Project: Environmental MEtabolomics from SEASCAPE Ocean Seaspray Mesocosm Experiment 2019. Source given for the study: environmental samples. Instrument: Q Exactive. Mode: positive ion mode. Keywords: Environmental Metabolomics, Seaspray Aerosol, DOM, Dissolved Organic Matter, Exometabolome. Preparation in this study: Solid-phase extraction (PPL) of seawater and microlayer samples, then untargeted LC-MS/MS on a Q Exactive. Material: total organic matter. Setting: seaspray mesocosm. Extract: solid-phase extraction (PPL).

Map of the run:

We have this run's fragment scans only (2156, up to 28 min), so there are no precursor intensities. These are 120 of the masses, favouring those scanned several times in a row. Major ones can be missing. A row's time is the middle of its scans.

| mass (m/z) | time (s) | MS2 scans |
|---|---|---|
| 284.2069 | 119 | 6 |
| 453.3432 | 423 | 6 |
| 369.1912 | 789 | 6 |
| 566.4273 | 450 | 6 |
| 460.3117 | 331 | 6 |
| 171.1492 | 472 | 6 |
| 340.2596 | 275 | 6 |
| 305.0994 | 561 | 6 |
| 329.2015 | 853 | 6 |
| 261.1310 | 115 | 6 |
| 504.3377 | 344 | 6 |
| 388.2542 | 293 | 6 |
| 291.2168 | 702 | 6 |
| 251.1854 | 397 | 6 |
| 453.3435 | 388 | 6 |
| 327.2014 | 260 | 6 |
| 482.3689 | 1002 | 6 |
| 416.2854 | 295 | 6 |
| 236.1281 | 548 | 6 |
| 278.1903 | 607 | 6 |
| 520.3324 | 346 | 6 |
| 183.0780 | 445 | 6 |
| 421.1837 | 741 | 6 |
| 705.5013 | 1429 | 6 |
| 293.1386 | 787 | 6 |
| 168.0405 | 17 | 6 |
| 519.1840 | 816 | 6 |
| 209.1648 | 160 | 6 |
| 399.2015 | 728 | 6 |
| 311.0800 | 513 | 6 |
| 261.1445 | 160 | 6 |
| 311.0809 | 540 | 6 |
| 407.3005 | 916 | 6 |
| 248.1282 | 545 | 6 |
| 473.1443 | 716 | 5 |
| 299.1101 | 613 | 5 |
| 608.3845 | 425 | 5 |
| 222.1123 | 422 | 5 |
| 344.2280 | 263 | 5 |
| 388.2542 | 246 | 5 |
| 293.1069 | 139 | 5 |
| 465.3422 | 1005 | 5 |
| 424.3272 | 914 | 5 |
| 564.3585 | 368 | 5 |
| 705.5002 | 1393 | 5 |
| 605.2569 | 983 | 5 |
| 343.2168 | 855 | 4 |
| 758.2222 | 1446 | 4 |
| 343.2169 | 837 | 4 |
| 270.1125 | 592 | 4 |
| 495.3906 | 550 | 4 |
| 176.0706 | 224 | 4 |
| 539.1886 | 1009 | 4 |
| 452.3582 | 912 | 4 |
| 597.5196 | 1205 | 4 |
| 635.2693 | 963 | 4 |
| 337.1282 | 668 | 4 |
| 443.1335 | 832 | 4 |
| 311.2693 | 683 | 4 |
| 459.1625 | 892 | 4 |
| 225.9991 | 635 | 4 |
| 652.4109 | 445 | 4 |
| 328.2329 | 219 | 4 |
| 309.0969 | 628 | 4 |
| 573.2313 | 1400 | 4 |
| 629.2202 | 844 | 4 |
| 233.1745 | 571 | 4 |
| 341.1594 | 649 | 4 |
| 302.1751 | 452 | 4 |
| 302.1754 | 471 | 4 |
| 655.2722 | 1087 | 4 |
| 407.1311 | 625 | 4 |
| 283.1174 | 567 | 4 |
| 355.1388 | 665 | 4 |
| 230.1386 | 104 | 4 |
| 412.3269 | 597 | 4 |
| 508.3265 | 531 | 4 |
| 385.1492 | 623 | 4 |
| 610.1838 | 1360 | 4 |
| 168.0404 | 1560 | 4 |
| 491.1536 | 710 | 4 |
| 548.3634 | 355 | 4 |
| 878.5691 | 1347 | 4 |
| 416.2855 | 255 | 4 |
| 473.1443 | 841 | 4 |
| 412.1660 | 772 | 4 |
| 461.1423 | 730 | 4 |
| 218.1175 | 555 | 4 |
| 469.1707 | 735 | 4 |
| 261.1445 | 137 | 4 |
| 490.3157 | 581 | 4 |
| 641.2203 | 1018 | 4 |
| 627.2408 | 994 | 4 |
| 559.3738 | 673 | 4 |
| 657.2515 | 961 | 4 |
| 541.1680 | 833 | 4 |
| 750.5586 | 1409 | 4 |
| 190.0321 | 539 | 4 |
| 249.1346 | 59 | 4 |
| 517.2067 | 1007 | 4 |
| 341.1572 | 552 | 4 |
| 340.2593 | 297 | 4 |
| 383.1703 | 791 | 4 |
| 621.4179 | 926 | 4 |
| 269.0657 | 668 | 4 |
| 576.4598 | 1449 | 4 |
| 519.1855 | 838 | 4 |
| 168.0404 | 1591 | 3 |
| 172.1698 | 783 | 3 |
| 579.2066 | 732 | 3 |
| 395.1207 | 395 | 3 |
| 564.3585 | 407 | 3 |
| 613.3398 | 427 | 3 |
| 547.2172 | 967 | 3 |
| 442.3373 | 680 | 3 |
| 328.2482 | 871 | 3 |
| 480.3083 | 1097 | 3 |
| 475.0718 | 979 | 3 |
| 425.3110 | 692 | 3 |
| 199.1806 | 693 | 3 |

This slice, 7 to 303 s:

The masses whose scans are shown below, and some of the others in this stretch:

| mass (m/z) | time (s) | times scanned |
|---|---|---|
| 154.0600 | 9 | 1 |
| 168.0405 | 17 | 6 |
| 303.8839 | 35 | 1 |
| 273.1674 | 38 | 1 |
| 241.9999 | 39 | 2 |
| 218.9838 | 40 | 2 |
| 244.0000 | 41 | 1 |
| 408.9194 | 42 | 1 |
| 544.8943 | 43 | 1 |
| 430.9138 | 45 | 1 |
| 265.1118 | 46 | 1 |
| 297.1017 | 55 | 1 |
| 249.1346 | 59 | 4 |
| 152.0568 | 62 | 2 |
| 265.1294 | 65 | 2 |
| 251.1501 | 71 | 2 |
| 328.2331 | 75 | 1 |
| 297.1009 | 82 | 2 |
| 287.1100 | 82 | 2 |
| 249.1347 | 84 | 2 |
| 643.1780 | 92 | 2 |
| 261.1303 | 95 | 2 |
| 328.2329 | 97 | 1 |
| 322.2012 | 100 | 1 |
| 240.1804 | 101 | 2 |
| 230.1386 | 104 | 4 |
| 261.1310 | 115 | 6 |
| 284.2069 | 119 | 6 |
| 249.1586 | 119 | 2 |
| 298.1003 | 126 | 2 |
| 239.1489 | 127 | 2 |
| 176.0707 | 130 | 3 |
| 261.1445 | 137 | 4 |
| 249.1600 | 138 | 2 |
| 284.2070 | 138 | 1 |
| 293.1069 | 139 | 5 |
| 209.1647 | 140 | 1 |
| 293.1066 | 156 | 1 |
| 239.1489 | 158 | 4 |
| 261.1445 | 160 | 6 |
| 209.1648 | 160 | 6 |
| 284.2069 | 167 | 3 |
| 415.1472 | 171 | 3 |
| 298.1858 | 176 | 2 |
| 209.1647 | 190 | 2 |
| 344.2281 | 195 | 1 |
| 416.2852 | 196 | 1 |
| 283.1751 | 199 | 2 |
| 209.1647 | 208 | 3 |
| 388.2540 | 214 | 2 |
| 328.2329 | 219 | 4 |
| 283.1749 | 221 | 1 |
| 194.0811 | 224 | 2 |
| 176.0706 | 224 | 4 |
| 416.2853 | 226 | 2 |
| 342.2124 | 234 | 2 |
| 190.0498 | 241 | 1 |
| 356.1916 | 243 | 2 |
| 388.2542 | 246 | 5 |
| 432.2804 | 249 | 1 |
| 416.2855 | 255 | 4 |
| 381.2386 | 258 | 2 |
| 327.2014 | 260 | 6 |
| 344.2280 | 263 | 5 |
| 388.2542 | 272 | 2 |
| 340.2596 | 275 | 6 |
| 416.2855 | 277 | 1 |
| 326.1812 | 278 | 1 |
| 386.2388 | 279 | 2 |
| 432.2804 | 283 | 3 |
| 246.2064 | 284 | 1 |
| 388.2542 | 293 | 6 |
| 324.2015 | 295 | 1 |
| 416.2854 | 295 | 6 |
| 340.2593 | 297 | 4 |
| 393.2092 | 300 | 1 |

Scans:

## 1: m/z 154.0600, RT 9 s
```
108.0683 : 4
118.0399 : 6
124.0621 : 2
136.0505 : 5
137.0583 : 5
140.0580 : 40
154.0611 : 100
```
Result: C6H8N3O2+; most likely C6H7N3O2 as [M+H]+. No structure assigned.

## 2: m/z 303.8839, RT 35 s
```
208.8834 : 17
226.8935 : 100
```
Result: Likely inorganic or metal-containing ion.

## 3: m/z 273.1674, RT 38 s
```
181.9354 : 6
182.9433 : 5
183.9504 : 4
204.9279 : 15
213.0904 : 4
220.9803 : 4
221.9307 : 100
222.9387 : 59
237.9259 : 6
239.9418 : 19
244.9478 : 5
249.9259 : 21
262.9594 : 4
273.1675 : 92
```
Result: Likely inorganic or metal-containing ion.

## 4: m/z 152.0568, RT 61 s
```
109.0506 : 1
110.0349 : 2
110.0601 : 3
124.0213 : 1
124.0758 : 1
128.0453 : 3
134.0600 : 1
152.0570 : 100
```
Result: Composition C5H6N5O+; not identified further.

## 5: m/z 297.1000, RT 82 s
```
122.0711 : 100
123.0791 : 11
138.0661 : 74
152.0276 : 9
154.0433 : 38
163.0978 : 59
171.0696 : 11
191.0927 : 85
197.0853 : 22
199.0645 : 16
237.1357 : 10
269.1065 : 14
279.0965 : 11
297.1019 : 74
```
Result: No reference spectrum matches. Formula: undetermined. By mass alone: 163.0978 C8H11N4+, 138.0661 C6H8N3O+, 122.0711 C6H8N3+.

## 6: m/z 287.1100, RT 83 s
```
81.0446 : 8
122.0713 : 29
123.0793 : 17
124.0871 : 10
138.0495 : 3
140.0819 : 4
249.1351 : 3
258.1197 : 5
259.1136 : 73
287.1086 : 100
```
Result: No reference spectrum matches. Formula: undetermined. By mass alone: 140.0819 C6H10N3O+, 124.0871 C6H10N3+, 122.0713 C6H8N3+, 81.0446 C4H5N2+.

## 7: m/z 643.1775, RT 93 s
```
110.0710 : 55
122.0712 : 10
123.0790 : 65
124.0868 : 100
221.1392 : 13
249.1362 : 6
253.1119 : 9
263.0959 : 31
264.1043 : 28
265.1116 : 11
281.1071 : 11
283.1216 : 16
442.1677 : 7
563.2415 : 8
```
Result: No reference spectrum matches. Formula: undetermined. By mass alone: 124.0868 C6H10N3+, 122.0712 C6H8N3+, 110.0710 C5H8N3+.

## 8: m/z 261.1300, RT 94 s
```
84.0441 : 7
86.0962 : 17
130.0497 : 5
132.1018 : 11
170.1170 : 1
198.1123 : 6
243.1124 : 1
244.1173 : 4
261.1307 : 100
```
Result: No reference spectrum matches. Formula: undetermined. By mass alone: 86.0962 C5H12N+, 84.0441 C4H6NO+.

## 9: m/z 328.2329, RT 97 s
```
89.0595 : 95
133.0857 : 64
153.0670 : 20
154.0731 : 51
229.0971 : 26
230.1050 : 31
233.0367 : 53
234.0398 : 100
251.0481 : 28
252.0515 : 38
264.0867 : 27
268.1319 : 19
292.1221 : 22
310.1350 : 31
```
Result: Composition C14H34NO7+; not identified further. This scan alone may not settle the call.

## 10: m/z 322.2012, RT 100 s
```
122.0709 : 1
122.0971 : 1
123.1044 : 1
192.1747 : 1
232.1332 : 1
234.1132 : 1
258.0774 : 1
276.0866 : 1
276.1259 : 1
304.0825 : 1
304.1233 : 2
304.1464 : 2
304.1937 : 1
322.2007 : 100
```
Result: Tentative composition C18H28NO4+.

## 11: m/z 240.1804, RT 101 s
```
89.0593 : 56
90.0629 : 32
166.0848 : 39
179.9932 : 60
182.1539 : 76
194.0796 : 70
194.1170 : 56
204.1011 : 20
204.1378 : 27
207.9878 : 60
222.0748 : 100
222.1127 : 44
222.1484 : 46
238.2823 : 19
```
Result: Composition C10H26NO5+; not identified further. This scan alone may not settle the call.

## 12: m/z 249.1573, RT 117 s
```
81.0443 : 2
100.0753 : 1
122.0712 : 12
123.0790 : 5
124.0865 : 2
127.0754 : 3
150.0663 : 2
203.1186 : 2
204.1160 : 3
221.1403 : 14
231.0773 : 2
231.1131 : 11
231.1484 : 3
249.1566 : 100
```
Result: Composition C12H22N2NaO2+; not identified further. This ion alone may not settle the call.

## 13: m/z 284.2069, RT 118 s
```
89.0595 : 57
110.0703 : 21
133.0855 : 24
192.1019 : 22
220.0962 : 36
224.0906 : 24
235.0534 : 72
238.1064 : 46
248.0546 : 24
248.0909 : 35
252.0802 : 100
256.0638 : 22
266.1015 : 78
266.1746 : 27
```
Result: Composition C12H30NO6+; not identified further. This scan alone may not settle the call.

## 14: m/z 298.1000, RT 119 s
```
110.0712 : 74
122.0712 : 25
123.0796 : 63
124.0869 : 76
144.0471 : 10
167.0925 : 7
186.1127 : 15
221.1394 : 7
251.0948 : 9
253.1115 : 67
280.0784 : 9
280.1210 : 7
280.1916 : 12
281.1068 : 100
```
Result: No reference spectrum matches. Formula: undetermined. By mass alone: 124.0869 C6H10N3+, 122.0712 C6H8N3+, 110.0712 C5H8N3+.

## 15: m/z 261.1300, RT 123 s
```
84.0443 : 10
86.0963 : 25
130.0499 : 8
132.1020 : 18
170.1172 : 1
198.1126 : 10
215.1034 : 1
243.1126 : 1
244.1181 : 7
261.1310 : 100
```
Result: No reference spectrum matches. Formula: undetermined.

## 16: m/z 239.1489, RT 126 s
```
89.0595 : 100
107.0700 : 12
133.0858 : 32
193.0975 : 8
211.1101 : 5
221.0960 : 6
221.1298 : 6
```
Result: C10H23O6+; most likely C10H22O6 as [M+H]+. No structure assigned. This scan alone may not settle the call.
Candidates for C10H22O6 [M+H]+, with the chance of each: pentaethylene glycol, OCCOCCOCCOCCOCCO 35%; not listed 65%
Assigned peaks: m/z 89.0595 C4H9O2+ (C6H14O4 lost); m/z 107.0700 C4H11O3+ (C6H12O3 lost); m/z 133.0858 C6H13O3+ (C4H10O3 lost)

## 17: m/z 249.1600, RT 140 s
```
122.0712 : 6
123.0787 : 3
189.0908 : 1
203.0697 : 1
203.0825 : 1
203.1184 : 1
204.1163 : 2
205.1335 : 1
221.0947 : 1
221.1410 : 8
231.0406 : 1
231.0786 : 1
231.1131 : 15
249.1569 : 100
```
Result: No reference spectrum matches. Formula: undetermined.

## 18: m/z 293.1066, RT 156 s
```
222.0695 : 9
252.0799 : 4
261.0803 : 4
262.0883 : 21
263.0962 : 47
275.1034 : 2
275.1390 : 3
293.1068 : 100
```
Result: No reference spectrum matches. Ranked ion formulas (unconfirmed): C13H17N4O2S+ 0.62. If right, neutral C13H16N4O2S, [M+H]+. Assuming C13H17N4O2S+: fragment formulas: 263.0962 C12H15N4OS+, 261.0803 C12H13N4OS+, 252.0799 C11H14N3O2S+, 222.0695 C10H12N3OS+. Precursor loses CH2O to 263.0962.

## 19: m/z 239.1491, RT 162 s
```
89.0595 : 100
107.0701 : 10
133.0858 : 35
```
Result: [M+H]+ of C10H22O6, probably pentaethylene glycol, OCCOCCOCCOCCOCCO. Class: Organooxygen compounds.
Candidates for C10H22O6 [M+H]+, with the chance of each: pentaethylene glycol, OCCOCCOCCOCCOCCO 84%; not listed 16%
Assigned peaks: m/z 89.0595 C4H9O2+ (C6H14O4 lost); m/z 107.0701 C4H11O3+ (C6H12O3 lost); m/z 133.0858 C6H13O3+ (C4H10O3 lost)

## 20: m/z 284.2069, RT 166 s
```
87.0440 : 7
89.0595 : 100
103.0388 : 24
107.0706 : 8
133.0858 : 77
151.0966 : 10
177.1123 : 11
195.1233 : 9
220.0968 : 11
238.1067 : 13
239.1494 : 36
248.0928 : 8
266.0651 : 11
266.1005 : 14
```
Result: C12H30NO6+; most likely C12H26O6 as [M+NH4]+. No structure assigned.
Assigned peaks: m/z 87.0440 C4H7O2+; m/z 89.0595 C4H9O2+; m/z 103.0388 C4H7O3+; m/z 107.0706 C4H11O3+ (C8H19NO3 lost); m/z 133.0858 C6H13O3+; m/z 151.0966 C6H15O4+ (C6H15NO2 lost); m/z 195.1233 C8H19O5+ (C4H11NO lost); m/z 239.1494 C10H23O6+ (C2H7N lost)

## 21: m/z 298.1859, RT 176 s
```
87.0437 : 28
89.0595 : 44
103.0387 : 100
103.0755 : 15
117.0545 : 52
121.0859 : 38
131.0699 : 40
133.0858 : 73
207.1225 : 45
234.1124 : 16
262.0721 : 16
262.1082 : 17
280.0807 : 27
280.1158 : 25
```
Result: C12H28NO7+; most likely C12H24O7 as [M+NH4]+. No structure assigned.
Candidates for C12H24O7 [M+NH4]+, with the chance of each: CCOC(=O)COCCOCCOCCOCCO 26%; not listed 74%
Assigned peaks: m/z 87.0437 C4H7O2+; m/z 89.0595 C4H9O2+; m/z 103.0387 C4H7O3+; m/z 103.0755 C5H11O2+ (C7H17NO5 lost); m/z 117.0545 C5H9O3+; m/z 121.0859 C5H13O3+ (C7H15NO4 lost); m/z 131.0699 C6H11O3+; m/z 133.0858 C6H13O3+ (C6H15NO4 lost); m/z 207.1225 C9H19O5+ (C3H9NO2 lost)

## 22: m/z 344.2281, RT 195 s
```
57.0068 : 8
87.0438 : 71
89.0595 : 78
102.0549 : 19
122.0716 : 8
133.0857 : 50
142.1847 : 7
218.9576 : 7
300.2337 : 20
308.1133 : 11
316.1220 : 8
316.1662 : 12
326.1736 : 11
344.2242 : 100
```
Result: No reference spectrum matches. Formula: undetermined. By mass alone: 133.0857 C6H13O3+, 122.0716 C6H8N3+, 102.0549 C4H8NO2+, 89.0595 C4H9O2+, 87.0438 C4H7O2+.

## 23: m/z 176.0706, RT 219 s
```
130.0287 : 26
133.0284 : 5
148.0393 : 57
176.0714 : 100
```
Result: [M+H]+ of C10H9NO2; best candidate, uncertain: 2-ethylisoindole-1,3-dione, CCN1C(=O)c2ccccc2C1=O.
Candidates for C10H9NO2 [M+H]+, with the chance of each: 2-ethylisoindole-1,3-dione, CCN1C(=O)c2ccccc2C1=O 57%; not listed 43%
Assigned peaks: m/z 133.0284 C8H5O2+ (C2H5N lost); m/z 148.0393 C8H6NO2+ (C2H4 lost); m/z 176.0714 C10H10NO2+ precursor

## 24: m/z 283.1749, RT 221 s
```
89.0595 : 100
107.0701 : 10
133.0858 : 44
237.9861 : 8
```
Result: [M+H]+ of C12H26O7, probably Hexaethylene glycol, OCCOCCOCCOCCOCCOCCO. Class: Organooxygen compounds.
Candidates for C12H26O7 [M+H]+, with the chance of each: Hexaethylene glycol, OCCOCCOCCOCCOCCOCCO 74%; not listed 26%
Assigned peaks: m/z 89.0595 C4H9O2+ (C8H18O5 lost); m/z 107.0701 C4H11O3+ (C8H16O4 lost); m/z 133.0858 C6H13O3+ (C6H14O4 lost)

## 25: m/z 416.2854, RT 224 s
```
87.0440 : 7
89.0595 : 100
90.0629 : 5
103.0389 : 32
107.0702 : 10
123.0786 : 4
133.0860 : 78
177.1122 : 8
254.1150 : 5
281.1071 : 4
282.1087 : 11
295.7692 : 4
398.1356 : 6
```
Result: C18H42NO9+; most likely C18H38O9 as [M+NH4]+. No structure assigned. Class: Organooxygen compounds.
Candidates for C18H38O9 [M+NH4]+, with the chance of each: 3,6,9,12,15,18,21,24-octaoxahexacosan-1-ol, CCOCCOCCOCCOCCOCCOCCOCCOCCO 22%; OCCOCCOCCOCCCCOCCOCCOCCOCCO 11%; not listed 67%
Assigned peaks: m/z 87.0440 C4H7O2+; m/z 89.0595 C4H9O2+; m/z 103.0389 C4H7O3+; m/z 107.0702 C4H11O3+; m/z 133.0860 C6H13O3+; m/z 177.1122 C8H17O4+

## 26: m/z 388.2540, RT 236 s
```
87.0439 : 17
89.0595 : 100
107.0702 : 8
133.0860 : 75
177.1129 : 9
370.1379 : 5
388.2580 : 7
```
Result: [M+NH4]+ of C16H34O9, probably Octaethylene glycol, OCCOCCOCCOCCOCCOCCOCCOCCO. Class: Organooxygen compounds.
Candidates for C16H34O9 [M+NH4]+, with the chance of each: Octaethylene glycol, OCCOCCOCCOCCOCCOCCOCCOCCO 89%; not listed 11%
Assigned peaks: m/z 87.0439 C4H7O2+; m/z 89.0595 C4H9O2+; m/z 107.0702 C4H11O3+; m/z 133.0860 C6H13O3+; m/z 177.1129 C8H17O4+; m/z 388.2580 C16H38NO9+ precursor

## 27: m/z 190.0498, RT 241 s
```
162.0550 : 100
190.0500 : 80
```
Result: C10H8NO3+; most likely C10H7NO3 as [M+H]+. No structure assigned. This scan alone may not settle the call.
Candidates for C10H7NO3 [M+H]+, with the chance of each: Kynurenic acid, O=C(O)c1cc(=O)c2ccccc2[nH]1 32%; 8-hydroxy-2-quinolinecarboxylic acid, O=C(O)c1ccc2cccc(O)c2n1 3%; not listed 65%
Assigned peaks: m/z 162.0550 C9H8NO2+ (CO lost); m/z 190.0500 C10H8NO3+ precursor

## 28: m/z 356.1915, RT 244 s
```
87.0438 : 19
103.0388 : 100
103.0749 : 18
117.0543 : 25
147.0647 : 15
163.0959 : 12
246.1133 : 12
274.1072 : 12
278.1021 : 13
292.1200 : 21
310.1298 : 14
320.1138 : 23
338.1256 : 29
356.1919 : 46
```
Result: C14H30NO9+; most likely C14H26O9 as [M+NH4]+. No structure assigned.
Assigned peaks: m/z 87.0438 C4H7O2+; m/z 103.0388 C4H7O3+; m/z 103.0749 C5H11O2+; m/z 117.0543 C5H9O3+; m/z 147.0647 C6H11O4+; m/z 163.0959 C7H15O4+ (C7H15NO5 lost); m/z 356.1919 C14H30NO9+ precursor

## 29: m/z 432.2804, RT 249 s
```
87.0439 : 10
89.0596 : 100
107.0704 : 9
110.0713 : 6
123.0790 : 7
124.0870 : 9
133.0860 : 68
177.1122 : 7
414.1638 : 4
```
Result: [M+NH4]+ of C18H38O10, probably Nonaethylene glycol, OCCOCCOCCOCCOCCOCCOCCOCCOCCO. Class: Organooxygen compounds.
Candidates for C18H38O10 [M+NH4]+, with the chance of each: Nonaethylene glycol, OCCOCCOCCOCCOCCOCCOCCOCCOCCO 84%; not listed 16%
Assigned peaks: m/z 87.0439 C4H7O2+; m/z 89.0596 C4H9O2+; m/z 107.0704 C4H11O3+; m/z 133.0860 C6H13O3+; m/z 177.1122 C8H17O4+

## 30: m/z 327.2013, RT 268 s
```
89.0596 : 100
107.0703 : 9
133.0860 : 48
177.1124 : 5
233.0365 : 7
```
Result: [M+H]+ of C14H30O8; best candidate, uncertain: heptaethylene glycol, OCCOCCOCCOCCOCCOCCOCCO. Class: Organooxygen compounds.
Candidates for C14H30O8 [M+H]+, with the chance of each: heptaethylene glycol, OCCOCCOCCOCCOCCOCCOCCO 57%; not listed 43%
Assigned peaks: m/z 89.0596 C4H9O2+; m/z 107.0703 C4H11O3+; m/z 133.0860 C6H13O3+ (C8H18O5 lost); m/z 177.1124 C8H17O4+ (C6H14O4 lost)

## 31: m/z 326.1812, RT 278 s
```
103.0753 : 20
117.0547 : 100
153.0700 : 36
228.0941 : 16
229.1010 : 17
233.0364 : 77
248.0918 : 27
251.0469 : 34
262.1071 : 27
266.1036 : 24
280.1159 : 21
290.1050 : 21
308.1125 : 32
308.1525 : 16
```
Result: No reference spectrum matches. Formula: undetermined. By mass alone: 117.0547 C5H9O3+, 103.0753 C5H11O2+.

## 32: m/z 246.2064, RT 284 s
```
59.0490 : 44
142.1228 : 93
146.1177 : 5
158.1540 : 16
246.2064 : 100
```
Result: [M+H]+ of C13H27NO3; best candidate, uncertain: CC(C)(O)CON1C(C)(C)CC(O)CC1(C)C.
Candidates for C13H27NO3 [M+H]+, with the chance of each: CC(C)(O)CON1C(C)(C)CC(O)CC1(C)C 50%; not listed 50%
Assigned peaks: m/z 59.0490 C3H7O+ (C10H21NO2 lost); m/z 142.1228 C8H16NO+ (C5H12O2 lost); m/z 146.1177 C7H16NO2+ (C6H12O lost); m/z 158.1540 C9H20NO+ (C4H8O2 lost); m/z 246.2064 C13H28NO3+ precursor

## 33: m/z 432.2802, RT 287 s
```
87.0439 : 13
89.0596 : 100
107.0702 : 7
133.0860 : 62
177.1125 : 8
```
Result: [M+NH4]+ of C18H38O10, probably Nonaethylene glycol, OCCOCCOCCOCCOCCOCCOCCOCCOCCO. Class: Organooxygen compounds.
Candidates for C18H38O10 [M+NH4]+, with the chance of each: Nonaethylene glycol, OCCOCCOCCOCCOCCOCCOCCOCCOCCO 86%; not listed 14%
Assigned peaks: m/z 87.0439 C4H7O2+; m/z 89.0596 C4H9O2+; m/z 107.0702 C4H11O3+; m/z 133.0860 C6H13O3+; m/z 177.1125 C8H17O4+

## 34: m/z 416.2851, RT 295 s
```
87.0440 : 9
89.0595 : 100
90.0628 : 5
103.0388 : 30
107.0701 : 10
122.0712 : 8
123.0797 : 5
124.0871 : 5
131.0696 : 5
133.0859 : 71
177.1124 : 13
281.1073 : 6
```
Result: C18H42NO9+; most likely C18H38O9 as [M+NH4]+. No structure assigned.
Candidates for C18H38O9 [M+NH4]+, with the chance of each: 3,6,9,12,15,18,21,24-octaoxahexacosan-1-ol, CCOCCOCCOCCOCCOCCOCCOCCOCCO 22%; OCCOCCOCCOCCCCOCCOCCOCCOCCO 11%; not listed 67%
Assigned peaks: m/z 87.0440 C4H7O2+; m/z 89.0595 C4H9O2+; m/z 103.0388 C4H7O3+; m/z 107.0701 C4H11O3+; m/z 123.0797 C8H11O+; m/z 131.0696 C6H11O3+; m/z 133.0859 C6H13O3+; m/z 177.1124 C8H17O4+

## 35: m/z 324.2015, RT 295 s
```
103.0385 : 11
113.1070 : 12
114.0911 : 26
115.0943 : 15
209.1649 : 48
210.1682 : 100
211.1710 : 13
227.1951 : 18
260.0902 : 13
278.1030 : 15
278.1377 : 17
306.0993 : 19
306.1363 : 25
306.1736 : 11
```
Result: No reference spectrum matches. Formula: undetermined. By mass alone: 114.0911 C6H12NO+, 113.1070 C6H13N2+, 103.0385 C4H7O3+.

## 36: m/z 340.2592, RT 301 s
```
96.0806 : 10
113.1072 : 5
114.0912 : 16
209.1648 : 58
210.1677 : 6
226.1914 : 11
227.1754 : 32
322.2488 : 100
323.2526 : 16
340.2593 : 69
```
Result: [M+H]+ of C18H33N3O3, probably O=C1CCCCCNC(=O)CCCCCNC(=O)CCCCCN1. Class: Lactams.
Candidates for C18H33N3O3 [M+H]+, with the chance of each: O=C1CCCCCNC(=O)CCCCCNC(=O)CCCCCN1 75%; not listed 25%
Assigned peaks: m/z 96.0806 C6H10N+; m/z 113.1072 C6H13N2+; m/z 114.0912 C6H12NO+; m/z 209.1648 C12H21N2O+ (C6H13NO2 lost); m/z 226.1914 C12H24N3O+ (C6H10O2 lost); m/z 227.1754 C12H23N2O2+ (C6H11NO lost); m/z 322.2488 C18H32N3O2+ (H2O lost); m/z 340.2593 C18H34N3O3+ precursor

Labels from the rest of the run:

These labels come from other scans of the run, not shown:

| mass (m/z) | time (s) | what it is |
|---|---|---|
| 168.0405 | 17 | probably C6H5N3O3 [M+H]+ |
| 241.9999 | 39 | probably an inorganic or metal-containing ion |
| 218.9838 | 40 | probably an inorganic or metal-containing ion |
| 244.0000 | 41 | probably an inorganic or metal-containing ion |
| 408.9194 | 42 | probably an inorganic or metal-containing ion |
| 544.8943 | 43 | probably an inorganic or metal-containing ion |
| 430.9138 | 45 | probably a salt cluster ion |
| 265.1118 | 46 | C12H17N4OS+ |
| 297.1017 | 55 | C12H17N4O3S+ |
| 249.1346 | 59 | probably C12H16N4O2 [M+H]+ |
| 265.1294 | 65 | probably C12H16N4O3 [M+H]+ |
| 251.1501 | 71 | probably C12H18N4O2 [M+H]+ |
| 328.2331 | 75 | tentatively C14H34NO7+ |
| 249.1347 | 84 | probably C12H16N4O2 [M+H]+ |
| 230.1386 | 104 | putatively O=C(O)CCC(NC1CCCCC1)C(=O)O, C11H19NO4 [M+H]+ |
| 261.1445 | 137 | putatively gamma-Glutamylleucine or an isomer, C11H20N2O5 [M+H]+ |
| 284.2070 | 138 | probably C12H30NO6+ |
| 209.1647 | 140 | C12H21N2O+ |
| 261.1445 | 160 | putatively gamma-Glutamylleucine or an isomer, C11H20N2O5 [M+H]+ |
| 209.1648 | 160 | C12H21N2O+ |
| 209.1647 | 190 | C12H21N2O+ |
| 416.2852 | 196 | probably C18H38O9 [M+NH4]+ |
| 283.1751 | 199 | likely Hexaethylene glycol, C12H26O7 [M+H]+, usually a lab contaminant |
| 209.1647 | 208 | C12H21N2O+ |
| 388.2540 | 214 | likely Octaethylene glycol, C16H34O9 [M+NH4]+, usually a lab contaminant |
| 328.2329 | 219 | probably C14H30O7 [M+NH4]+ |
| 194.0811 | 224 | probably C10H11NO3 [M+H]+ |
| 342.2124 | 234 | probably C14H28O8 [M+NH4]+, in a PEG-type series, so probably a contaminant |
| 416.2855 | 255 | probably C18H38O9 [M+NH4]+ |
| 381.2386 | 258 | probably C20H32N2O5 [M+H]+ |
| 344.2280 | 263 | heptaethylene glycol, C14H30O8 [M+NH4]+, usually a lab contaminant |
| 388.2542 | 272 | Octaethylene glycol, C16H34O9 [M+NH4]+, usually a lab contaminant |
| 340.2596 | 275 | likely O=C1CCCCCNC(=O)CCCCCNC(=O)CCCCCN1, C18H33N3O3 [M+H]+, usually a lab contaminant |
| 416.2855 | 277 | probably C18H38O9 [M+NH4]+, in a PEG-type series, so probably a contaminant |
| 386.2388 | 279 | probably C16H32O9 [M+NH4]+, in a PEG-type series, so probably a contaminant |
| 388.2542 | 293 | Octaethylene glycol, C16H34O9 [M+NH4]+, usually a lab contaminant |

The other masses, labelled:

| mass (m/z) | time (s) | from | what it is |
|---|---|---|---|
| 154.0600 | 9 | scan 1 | probably C6H7N3O2 [M+H]+ |
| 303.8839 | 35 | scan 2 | probably an inorganic or metal-containing ion |
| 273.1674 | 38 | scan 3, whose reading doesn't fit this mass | unlabelled |
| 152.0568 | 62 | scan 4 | probably C5H6N5O+ |
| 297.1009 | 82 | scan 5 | unlabelled |
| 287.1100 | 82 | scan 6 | unlabelled |
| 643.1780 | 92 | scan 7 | unlabelled |
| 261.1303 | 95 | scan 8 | unlabelled |
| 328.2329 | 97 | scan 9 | probably C14H34NO7+ |
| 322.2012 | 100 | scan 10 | tentatively C18H28NO4+ |
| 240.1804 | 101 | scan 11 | probably C10H26NO5+ |
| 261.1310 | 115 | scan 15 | unlabelled |
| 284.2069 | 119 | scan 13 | probably C12H30NO6+ |
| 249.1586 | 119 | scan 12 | probably C12H22N2NaO2+ |
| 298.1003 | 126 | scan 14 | unlabelled |
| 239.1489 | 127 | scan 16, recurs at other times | probably C10H22O6 [M+H]+ (perhaps background, or a peak's tail) |
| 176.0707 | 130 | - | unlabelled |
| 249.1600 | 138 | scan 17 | unlabelled |
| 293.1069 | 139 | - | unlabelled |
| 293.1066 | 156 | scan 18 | unlabelled |
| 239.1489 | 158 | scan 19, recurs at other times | likely pentaethylene glycol, C10H22O6 [M+H]+, usually a lab contaminant (perhaps background, or a peak's tail) |
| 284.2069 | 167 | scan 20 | probably C12H26O6 [M+NH4]+ |
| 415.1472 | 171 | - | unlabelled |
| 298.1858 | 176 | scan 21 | probably C12H24O7 [M+NH4]+ |
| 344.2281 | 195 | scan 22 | unlabelled |
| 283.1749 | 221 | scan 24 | likely Hexaethylene glycol, C12H26O7 [M+H]+, usually a lab contaminant |
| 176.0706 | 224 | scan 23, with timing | tentatively 2-ethylisoindole-1,3-dione, C10H9NO2 [M+H]+, though it may just be [M+H-H2O]+ of the molecule that gives 194.0811 (C10H11NO3) |
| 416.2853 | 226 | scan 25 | probably C18H38O9 [M+NH4]+ |
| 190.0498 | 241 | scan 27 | probably C10H7NO3 [M+H]+ |
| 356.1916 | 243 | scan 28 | probably C14H26O9 [M+NH4]+ |
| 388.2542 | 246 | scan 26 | likely Octaethylene glycol, C16H34O9 [M+NH4]+, usually a lab contaminant |
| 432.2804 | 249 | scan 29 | likely Nonaethylene glycol, C18H38O10 [M+NH4]+, usually a lab contaminant |
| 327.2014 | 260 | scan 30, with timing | probably [M+H]+ of the molecule that gives 344.2280 (heptaethylene glycol), usually a lab contaminant |
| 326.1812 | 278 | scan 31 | unlabelled |
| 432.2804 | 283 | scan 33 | likely Nonaethylene glycol, C18H38O10 [M+NH4]+, usually a lab contaminant |
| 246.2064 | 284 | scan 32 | tentatively CC(C)(O)CON1C(C)(C)CC(O)CC1(C)C, C13H27NO3 [M+H]+, usually a lab contaminant |
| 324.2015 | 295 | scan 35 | unlabelled |
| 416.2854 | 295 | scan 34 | probably C18H38O9 [M+NH4]+, in a PEG-type series, so probably a contaminant |
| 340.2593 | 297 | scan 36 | likely O=C1CCCCCNC(=O)CCCCCNC(=O)CCCCCN1, C18H33N3O3 [M+H]+, usually a lab contaminant |
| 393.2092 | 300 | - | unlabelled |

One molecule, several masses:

- At 263 s, 2 masses probably come from one molecule, heptaethylene glycol (C14H30O8), usually a lab contaminant: 344.2280 [M+NH4]+ and 327.2014 [M+H]+.